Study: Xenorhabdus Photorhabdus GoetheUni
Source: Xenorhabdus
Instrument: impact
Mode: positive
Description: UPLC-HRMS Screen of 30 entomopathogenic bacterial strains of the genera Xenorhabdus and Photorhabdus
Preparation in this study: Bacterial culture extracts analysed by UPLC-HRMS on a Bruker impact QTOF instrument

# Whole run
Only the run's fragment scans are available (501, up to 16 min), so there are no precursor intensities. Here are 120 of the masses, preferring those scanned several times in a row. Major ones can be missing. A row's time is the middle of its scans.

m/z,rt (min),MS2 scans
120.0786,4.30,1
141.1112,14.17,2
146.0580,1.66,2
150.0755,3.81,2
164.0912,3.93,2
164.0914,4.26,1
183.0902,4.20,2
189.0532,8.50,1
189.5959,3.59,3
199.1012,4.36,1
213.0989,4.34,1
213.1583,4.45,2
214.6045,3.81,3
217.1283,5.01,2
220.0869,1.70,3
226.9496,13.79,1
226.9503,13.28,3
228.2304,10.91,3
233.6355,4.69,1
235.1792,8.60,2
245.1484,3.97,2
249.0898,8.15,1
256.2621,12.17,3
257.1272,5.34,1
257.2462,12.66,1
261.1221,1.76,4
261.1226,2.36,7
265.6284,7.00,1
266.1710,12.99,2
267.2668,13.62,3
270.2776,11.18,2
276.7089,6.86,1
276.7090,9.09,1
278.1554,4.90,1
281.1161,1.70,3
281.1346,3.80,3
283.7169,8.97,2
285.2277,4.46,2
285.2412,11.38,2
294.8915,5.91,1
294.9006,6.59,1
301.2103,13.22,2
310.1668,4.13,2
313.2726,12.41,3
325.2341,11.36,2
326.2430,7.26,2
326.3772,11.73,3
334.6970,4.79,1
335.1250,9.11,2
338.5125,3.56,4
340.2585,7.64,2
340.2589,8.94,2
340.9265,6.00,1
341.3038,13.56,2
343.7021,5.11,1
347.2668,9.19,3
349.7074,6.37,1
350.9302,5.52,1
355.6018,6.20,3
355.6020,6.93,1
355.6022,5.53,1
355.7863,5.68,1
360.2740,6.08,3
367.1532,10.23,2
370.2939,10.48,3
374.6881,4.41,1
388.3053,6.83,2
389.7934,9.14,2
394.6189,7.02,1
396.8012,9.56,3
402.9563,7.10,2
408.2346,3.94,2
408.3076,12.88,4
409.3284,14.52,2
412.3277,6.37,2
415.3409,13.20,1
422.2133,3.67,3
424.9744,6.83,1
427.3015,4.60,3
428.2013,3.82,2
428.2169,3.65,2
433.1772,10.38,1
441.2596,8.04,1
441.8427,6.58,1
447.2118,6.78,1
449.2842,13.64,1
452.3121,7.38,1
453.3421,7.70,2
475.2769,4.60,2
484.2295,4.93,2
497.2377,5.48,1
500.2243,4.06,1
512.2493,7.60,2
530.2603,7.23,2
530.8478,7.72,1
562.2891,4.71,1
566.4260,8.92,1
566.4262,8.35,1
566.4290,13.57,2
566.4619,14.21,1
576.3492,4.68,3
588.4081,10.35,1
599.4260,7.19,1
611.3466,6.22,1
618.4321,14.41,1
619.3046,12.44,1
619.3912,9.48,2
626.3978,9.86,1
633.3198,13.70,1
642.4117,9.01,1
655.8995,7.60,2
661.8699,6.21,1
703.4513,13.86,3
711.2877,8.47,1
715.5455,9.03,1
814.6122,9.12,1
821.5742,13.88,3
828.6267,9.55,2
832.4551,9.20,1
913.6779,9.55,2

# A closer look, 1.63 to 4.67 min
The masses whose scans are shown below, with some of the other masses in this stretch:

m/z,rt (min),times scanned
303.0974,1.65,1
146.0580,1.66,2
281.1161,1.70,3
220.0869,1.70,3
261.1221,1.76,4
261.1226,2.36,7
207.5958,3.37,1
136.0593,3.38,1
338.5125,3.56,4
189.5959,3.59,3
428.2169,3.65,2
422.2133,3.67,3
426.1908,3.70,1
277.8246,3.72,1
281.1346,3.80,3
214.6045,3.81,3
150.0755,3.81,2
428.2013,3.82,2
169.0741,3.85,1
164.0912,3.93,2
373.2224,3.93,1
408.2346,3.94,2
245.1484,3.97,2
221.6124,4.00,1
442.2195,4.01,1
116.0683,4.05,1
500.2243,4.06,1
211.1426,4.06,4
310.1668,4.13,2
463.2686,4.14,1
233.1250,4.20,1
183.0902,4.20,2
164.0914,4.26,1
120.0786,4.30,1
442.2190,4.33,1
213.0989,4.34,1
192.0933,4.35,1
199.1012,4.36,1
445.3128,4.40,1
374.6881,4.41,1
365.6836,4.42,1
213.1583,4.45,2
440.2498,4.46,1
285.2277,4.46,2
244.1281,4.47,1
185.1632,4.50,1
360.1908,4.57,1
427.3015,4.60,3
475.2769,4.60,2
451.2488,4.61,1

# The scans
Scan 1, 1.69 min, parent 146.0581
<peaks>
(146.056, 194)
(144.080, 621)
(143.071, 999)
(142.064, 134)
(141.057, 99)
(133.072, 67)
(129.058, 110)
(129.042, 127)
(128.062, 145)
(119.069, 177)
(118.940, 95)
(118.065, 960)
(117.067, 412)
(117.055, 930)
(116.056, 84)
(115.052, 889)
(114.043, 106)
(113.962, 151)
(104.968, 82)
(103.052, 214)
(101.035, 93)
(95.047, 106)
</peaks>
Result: Composition C9H8NO+; not identified further. This scan alone may not settle the call. Some main peaks are unassigned, so the spectrum may be mixed.

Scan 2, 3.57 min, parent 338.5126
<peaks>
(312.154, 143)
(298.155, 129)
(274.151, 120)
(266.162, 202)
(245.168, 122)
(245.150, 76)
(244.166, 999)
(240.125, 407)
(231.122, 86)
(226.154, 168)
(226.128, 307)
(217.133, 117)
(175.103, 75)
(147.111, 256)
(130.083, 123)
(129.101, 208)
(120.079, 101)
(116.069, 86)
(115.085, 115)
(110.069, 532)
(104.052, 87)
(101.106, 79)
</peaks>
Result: Small ions: 116.069 C5H10NO2+, 115.085 C5H11N2O+, 101.106 C5H13N2+.

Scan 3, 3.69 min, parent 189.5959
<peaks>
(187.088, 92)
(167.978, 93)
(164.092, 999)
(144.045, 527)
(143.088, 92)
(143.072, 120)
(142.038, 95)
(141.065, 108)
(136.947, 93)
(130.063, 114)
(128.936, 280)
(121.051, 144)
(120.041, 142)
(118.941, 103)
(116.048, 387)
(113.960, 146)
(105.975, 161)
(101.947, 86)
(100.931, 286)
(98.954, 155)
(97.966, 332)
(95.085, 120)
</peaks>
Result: No confident match or formula.

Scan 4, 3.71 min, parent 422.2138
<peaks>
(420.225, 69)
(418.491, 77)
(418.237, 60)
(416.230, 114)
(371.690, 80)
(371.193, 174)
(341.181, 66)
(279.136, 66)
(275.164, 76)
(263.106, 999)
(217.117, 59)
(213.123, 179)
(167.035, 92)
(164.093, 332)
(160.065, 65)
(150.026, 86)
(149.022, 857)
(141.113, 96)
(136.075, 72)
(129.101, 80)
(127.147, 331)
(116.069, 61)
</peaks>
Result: Small ions: 127.147 C9H19+, 116.069 C5H10NO2+.

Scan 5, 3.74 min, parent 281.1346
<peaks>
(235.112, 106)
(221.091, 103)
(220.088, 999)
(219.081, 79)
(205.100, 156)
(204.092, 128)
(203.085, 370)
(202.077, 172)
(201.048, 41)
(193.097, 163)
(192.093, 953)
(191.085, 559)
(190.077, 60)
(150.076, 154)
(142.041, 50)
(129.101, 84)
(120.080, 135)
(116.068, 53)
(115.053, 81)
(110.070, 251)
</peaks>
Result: Mass differences fit C6H6 to 203.085. Small ions: 116.068 C5H10NO2+.

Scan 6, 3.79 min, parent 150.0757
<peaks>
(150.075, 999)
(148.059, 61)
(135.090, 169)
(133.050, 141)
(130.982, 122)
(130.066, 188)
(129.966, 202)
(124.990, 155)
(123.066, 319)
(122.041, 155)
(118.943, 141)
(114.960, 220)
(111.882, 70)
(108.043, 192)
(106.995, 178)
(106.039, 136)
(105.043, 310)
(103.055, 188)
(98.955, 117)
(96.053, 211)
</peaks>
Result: C6H8N5+; most likely C6H7N5 as [M+H]+. No structure assigned. Some main peaks are unassigned, so the spectrum may be mixed.

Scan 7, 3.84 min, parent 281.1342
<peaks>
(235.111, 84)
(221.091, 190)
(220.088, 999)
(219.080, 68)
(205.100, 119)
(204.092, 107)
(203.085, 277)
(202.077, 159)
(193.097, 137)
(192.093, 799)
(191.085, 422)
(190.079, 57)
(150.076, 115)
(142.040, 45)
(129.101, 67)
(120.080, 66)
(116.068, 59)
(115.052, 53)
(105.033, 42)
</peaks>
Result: Mass differences fit C6H6 to 203.085. Small ions: 116.068 C5H10NO2+.

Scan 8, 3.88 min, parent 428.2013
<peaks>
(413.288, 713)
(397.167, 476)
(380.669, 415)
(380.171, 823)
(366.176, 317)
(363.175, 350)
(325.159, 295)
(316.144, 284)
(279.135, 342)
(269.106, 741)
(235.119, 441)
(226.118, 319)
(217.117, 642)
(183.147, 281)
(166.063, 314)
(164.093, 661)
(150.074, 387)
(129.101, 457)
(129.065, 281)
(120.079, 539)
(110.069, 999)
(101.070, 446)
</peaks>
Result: Small ions: 101.070 C4H9N2O+.

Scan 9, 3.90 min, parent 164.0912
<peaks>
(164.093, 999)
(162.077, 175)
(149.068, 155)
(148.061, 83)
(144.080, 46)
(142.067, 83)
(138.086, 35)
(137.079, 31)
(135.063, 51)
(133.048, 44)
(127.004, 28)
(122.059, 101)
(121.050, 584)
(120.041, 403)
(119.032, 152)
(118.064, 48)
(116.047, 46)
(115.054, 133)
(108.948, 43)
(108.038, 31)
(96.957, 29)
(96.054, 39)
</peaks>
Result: [M+H]+ of C7H9N5; best candidate, uncertain: 6-dimethylaminopurine, CN(C)c1ncnc2nc[nH]c12. Class: Imidazopyrimidines.
Possible structures for C7H9N5 [M+H]+ (probability):
63% 6-dimethylaminopurine, CN(C)c1ncnc2nc[nH]c12
37% something else
Annotated peaks:
96.054 = C4H6N3+ (loss of C3H4N2)
119.032 = C5H3N4+ (loss of C2H7N)
121.050 = C5H5N4+ (loss of C2H5N)
133.048 = C6H5N4+ (loss of CH5N)
135.063 = C6H7N4+ (loss of CH3N)
148.061 = C6H6N5+ (loss of CH4)
164.093 = precursor

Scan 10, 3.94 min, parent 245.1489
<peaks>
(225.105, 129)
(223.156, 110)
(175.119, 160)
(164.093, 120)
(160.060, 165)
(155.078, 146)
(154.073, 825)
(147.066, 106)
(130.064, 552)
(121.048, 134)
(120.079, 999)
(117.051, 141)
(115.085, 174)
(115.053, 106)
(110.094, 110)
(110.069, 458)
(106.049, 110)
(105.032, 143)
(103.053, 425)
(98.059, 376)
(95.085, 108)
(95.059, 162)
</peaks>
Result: Small ions: 115.085 C5H11N2O+. Ranked ion formulas (unconfirmed): C11H21N2O4+, score 0.22.

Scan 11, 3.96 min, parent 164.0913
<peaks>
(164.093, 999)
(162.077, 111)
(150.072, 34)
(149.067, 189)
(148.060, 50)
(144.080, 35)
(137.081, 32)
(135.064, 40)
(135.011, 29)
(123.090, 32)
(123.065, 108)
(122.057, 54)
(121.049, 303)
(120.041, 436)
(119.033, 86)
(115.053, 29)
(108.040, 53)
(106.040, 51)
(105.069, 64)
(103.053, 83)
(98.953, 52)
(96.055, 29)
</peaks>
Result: [M+H]+ of C7H9N5; best candidate, uncertain: 6-dimethylaminopurine, CN(C)c1ncnc2nc[nH]c12. Class: Imidazopyrimidines.
Possible structures for C7H9N5 [M+H]+ (probability):
63% 6-dimethylaminopurine, CN(C)c1ncnc2nc[nH]c12
37% something else
Annotated peaks:
96.055 = C4H6N3+ (loss of C3H4N2)
106.040 = C5H4N3+ (loss of C2H6N2)
119.033 = C5H3N4+ (loss of C2H7N)
121.049 = C5H5N4+ (loss of C2H5N)
123.065 = C5H7N4+ (loss of C2H3N)
135.064 = C6H7N4+ (loss of CH3N)
137.081 = C6H9N4+ (loss of HCN)
148.060 = C6H6N5+ (loss of CH4)
164.093 = precursor

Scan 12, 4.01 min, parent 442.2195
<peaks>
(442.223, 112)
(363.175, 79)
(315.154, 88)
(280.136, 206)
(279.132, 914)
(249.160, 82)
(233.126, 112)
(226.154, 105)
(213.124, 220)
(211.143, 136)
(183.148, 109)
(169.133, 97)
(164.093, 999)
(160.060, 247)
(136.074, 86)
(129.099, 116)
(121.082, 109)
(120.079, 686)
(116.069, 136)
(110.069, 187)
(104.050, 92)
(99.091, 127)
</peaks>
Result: [M+H]+ of C21H27N7O4; best candidate, uncertain: CN(C)c1ncnc2c1ncn2C1OC(CO)C(NC(=O)C(N)Cc2ccccc2)C1O. This scan alone may not settle the call.
Possible structures for C21H27N7O4 [M+H]+ (probability):
64% CN(C)c1ncnc2c1ncn2C1OC(CO)C(NC(=O)C(N)Cc2ccccc2)C1O
36% something else
Annotated peaks:
99.091 = C5H11N2+
104.050 = C7H6N+
110.069 = C5H8N3+
116.069 = C5H10NO2+
120.079 = C8H10N+
136.074 = C8H10NO+
169.133 = C9H17N2O+
183.148 = C10H19N2O+
211.143 = C11H19N2O2+
213.124 = C15H17O+
233.126 = C13H17N2O2+

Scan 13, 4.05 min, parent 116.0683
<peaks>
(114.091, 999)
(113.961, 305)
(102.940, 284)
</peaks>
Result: Ion formula probably CH6N7+. May be an in-source fragment.

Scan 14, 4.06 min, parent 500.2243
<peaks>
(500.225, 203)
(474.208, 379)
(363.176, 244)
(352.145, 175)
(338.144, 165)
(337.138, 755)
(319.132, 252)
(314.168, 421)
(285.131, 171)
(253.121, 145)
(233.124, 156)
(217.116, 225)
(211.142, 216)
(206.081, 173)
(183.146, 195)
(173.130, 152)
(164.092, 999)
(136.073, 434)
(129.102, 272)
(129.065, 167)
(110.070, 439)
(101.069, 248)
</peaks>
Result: Small ions: 101.069 C4H9N2O+.

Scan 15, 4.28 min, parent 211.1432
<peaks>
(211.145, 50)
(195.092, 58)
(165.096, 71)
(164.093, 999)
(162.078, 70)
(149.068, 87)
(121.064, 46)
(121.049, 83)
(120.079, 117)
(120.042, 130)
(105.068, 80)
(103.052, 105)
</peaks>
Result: Ion formula probably C11H19N2O2+.
Annotated peaks:
103.052 = C8H7+
105.068 = C8H9+
120.079 = C8H10N+ (loss of C3H9NO2)
121.064 = C8H9O+ (loss of C3H10N2O)
149.068 = C8H9N2O+

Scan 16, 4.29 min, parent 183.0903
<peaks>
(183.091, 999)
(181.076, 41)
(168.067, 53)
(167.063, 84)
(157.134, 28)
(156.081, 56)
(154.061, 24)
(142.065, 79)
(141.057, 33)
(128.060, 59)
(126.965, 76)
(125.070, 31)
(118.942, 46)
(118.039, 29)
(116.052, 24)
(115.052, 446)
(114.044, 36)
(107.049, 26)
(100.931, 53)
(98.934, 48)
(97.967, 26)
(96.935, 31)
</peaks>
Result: [M+H]+ of C12H10N2; best candidate, uncertain: Harman, Cc1nccc2c1[nH]c1ccccc12.
Possible structures for C12H10N2 [M+H]+ (probability):
58% Harman, Cc1nccc2c1[nH]c1ccccc12
5% Marinoquinoline A, Cc1nc2ccccc2c2cc[nH]c12
3% Cc1[nH]ccc2c3ccccc3nc1-2 (in silico)
34% something else
Annotated peaks:
115.052 = C9H7+ (loss of C3H4N2)
142.065 = C10H8N+ (loss of C2H3N)
156.081 = C11H10N+ (loss of HCN)
183.091 = precursor

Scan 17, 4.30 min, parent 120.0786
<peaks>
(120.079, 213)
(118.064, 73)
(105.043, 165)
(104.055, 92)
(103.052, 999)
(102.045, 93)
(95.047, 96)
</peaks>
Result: Composition C8H10N+; not identified further.
Annotated peaks:
103.052 = C8H7+ (loss of NH3)
120.079 = precursor

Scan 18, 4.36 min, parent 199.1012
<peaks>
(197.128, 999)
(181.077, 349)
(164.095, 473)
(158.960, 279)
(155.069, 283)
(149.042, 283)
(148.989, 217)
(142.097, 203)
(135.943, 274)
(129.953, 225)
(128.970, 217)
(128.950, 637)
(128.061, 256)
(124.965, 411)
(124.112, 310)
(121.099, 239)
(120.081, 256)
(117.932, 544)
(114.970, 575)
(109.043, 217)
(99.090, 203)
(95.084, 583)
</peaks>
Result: Small ions: 124.112 C8H14N+, 99.090 C5H11N2+.

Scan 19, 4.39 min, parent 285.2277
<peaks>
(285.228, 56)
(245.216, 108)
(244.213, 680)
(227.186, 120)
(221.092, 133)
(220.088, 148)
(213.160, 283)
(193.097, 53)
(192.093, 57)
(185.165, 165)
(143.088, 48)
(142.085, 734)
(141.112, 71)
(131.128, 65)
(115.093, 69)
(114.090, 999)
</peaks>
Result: Small ions: 131.128 C5H15N4+. Ranked ion formulas (unconfirmed): C14H29N4O2+, score 0.26.

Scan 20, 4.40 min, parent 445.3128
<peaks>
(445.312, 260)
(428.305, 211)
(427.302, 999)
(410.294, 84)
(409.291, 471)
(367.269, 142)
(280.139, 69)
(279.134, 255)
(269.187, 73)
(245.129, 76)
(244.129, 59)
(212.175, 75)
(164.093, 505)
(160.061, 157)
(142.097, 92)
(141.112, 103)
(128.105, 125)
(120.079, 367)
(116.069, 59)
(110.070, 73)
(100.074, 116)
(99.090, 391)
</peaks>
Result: Ion formula probably C20H41N6O5+. Another ion of the same compound would help confirm this.
Annotated peaks:
99.090 = C5H11N2+
100.074 = C5H10NO+
110.070 = C5H8N3+
116.069 = C5H10NO2+
120.079 = C8H10N+
128.105 = C7H14NO+
141.112 = C6H13N4+
142.097 = C6H12N3O+
212.175 = C11H22N3O+
367.269 = C19H35N4O3+ (loss of CH6N2O2)
409.291 = C20H37N6O3+ (loss of 2 H2O)
427.302 = C20H39N6O4+ (loss of H2O)
445.312 = precursor

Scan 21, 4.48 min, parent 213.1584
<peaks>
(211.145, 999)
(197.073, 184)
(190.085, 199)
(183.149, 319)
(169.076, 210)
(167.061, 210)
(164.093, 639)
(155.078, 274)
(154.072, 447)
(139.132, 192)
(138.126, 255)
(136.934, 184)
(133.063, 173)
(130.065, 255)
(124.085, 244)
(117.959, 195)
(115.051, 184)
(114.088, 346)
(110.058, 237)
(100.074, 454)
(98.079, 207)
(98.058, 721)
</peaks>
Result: Ion formula probably C11H21N2O2+. This scan alone may not settle the call. Some main peaks are unassigned, so the spectrum may be mixed.

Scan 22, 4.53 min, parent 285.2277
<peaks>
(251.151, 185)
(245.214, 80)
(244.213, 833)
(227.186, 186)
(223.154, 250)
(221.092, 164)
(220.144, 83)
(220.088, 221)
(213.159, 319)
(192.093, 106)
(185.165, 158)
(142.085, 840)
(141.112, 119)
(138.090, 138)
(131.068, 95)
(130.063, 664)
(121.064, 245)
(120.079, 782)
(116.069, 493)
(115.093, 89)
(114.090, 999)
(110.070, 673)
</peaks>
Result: Small ions: 116.069 C5H10NO2+. Ranked ion formulas (unconfirmed): C14H29N4O2+, score 0.14.

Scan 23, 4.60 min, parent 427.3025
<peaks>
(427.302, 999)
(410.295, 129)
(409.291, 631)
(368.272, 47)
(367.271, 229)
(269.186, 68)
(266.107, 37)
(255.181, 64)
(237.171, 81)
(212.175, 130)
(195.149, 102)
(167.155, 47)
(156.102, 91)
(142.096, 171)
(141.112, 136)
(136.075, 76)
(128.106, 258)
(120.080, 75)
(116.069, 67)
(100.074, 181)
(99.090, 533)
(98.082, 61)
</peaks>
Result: [M+H]+ of C20H38N6O4; probably leupeptin, CC(=O)NC(CC(C)C)C(=O)NC(CC(C)C)C(=O)NC(C=O)CCCNC(=N)N or a near isomer. Class: Carboxylic acids and derivatives.
Possible structures for C20H38N6O4 [M+H]+ (probability):
24% leupeptin, CC(=O)NC(CC(C)C)C(=O)NC(CC(C)C)C(=O)NC(C=O)CCCNC(=N)N
3% Acetyl-leucyl-isoleucyl-argininal, CCC(C)C(NC(=O)C(CC(C)C)NC(C)=O)C(=O)NC(C=O)CCCNC(=N)N
73% something else
Annotated peaks:
99.090 = C5H11N2+
100.074 = C5H10NO+
116.069 = C5H10NO2+
120.080 = C8H10N+
128.106 = C7H14NO+
136.075 = C8H10NO+
141.112 = C6H13N4+
142.096 = C6H12N3O+
156.102 = C8H14NO2+
195.149 = C11H19N2O+
237.171 = C12H21N4O+
367.271 = C19H35N4O3+ (loss of CH4N2O)
409.291 = C20H37N6O3+ (loss of H2O)
427.302 = precursor

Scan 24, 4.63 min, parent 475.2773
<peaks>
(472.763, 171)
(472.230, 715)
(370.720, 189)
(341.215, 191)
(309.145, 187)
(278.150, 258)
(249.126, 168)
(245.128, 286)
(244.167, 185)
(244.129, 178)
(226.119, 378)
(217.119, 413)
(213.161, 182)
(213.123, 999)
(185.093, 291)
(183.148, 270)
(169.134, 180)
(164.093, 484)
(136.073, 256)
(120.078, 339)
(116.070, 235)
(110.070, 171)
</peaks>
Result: Small ions: 116.070 C5H10NO2+.

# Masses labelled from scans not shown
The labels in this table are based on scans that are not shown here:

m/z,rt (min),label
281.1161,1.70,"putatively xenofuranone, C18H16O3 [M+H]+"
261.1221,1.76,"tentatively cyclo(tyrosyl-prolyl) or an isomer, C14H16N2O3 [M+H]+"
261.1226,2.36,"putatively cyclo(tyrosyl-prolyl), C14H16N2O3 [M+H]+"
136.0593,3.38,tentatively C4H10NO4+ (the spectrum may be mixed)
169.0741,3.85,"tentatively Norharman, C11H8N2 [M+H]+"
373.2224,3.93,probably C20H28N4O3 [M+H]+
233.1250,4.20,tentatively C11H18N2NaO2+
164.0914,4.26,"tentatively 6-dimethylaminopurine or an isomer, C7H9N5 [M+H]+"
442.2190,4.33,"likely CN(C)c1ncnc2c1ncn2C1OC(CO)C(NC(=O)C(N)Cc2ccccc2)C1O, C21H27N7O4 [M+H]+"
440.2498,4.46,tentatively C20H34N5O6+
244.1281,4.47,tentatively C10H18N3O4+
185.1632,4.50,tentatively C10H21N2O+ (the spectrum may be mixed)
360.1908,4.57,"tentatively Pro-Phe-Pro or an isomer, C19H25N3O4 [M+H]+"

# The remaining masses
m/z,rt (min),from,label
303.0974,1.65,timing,probably [M+Na]+ of the molecule that gives 281.1161 (putatively xenofuranone)
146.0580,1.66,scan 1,probably C9H8NO+ (the spectrum may be mixed)
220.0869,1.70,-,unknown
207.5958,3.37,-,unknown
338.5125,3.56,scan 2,unknown
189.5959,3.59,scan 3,unknown
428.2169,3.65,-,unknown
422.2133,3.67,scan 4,unknown
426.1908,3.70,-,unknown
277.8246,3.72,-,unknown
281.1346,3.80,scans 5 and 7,unknown
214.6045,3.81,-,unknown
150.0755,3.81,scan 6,probably C6H7N5 [M+H]+ (the spectrum may be mixed)
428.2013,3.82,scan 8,unknown
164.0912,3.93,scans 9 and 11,"tentatively 6-dimethylaminopurine, C7H9N5 [M+H]+"
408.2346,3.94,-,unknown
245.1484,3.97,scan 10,unknown
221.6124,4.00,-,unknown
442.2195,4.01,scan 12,"tentatively CN(C)c1ncnc2c1ncn2C1OC(CO)C(NC(=O)C(N)Cc2ccccc2)C1O, C21H27N7O4 [M+H]+"
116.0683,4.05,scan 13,tentatively CH6N7+
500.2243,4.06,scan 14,unknown
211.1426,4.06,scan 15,tentatively C11H19N2O2+
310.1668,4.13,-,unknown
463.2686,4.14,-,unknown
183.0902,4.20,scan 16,"tentatively Harman, C12H10N2 [M+H]+"
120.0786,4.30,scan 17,C8H10N+
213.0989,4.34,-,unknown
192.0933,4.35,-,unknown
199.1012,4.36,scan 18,unknown
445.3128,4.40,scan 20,tentatively C20H41N6O5+
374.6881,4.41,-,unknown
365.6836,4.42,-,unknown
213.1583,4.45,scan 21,tentatively C11H21N2O2+ (the spectrum may be mixed)
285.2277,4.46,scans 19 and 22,unknown
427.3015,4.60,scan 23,"likely leupeptin or an isomer, C20H38N6O4 [M+H]+"
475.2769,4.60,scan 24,unknown
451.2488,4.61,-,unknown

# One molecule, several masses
- At 1.70 min, 2 masses probably come from one molecule, putatively xenofuranone (C18H16O3): 281.1161 [M+H]+ and 303.0974 [M+Na]+.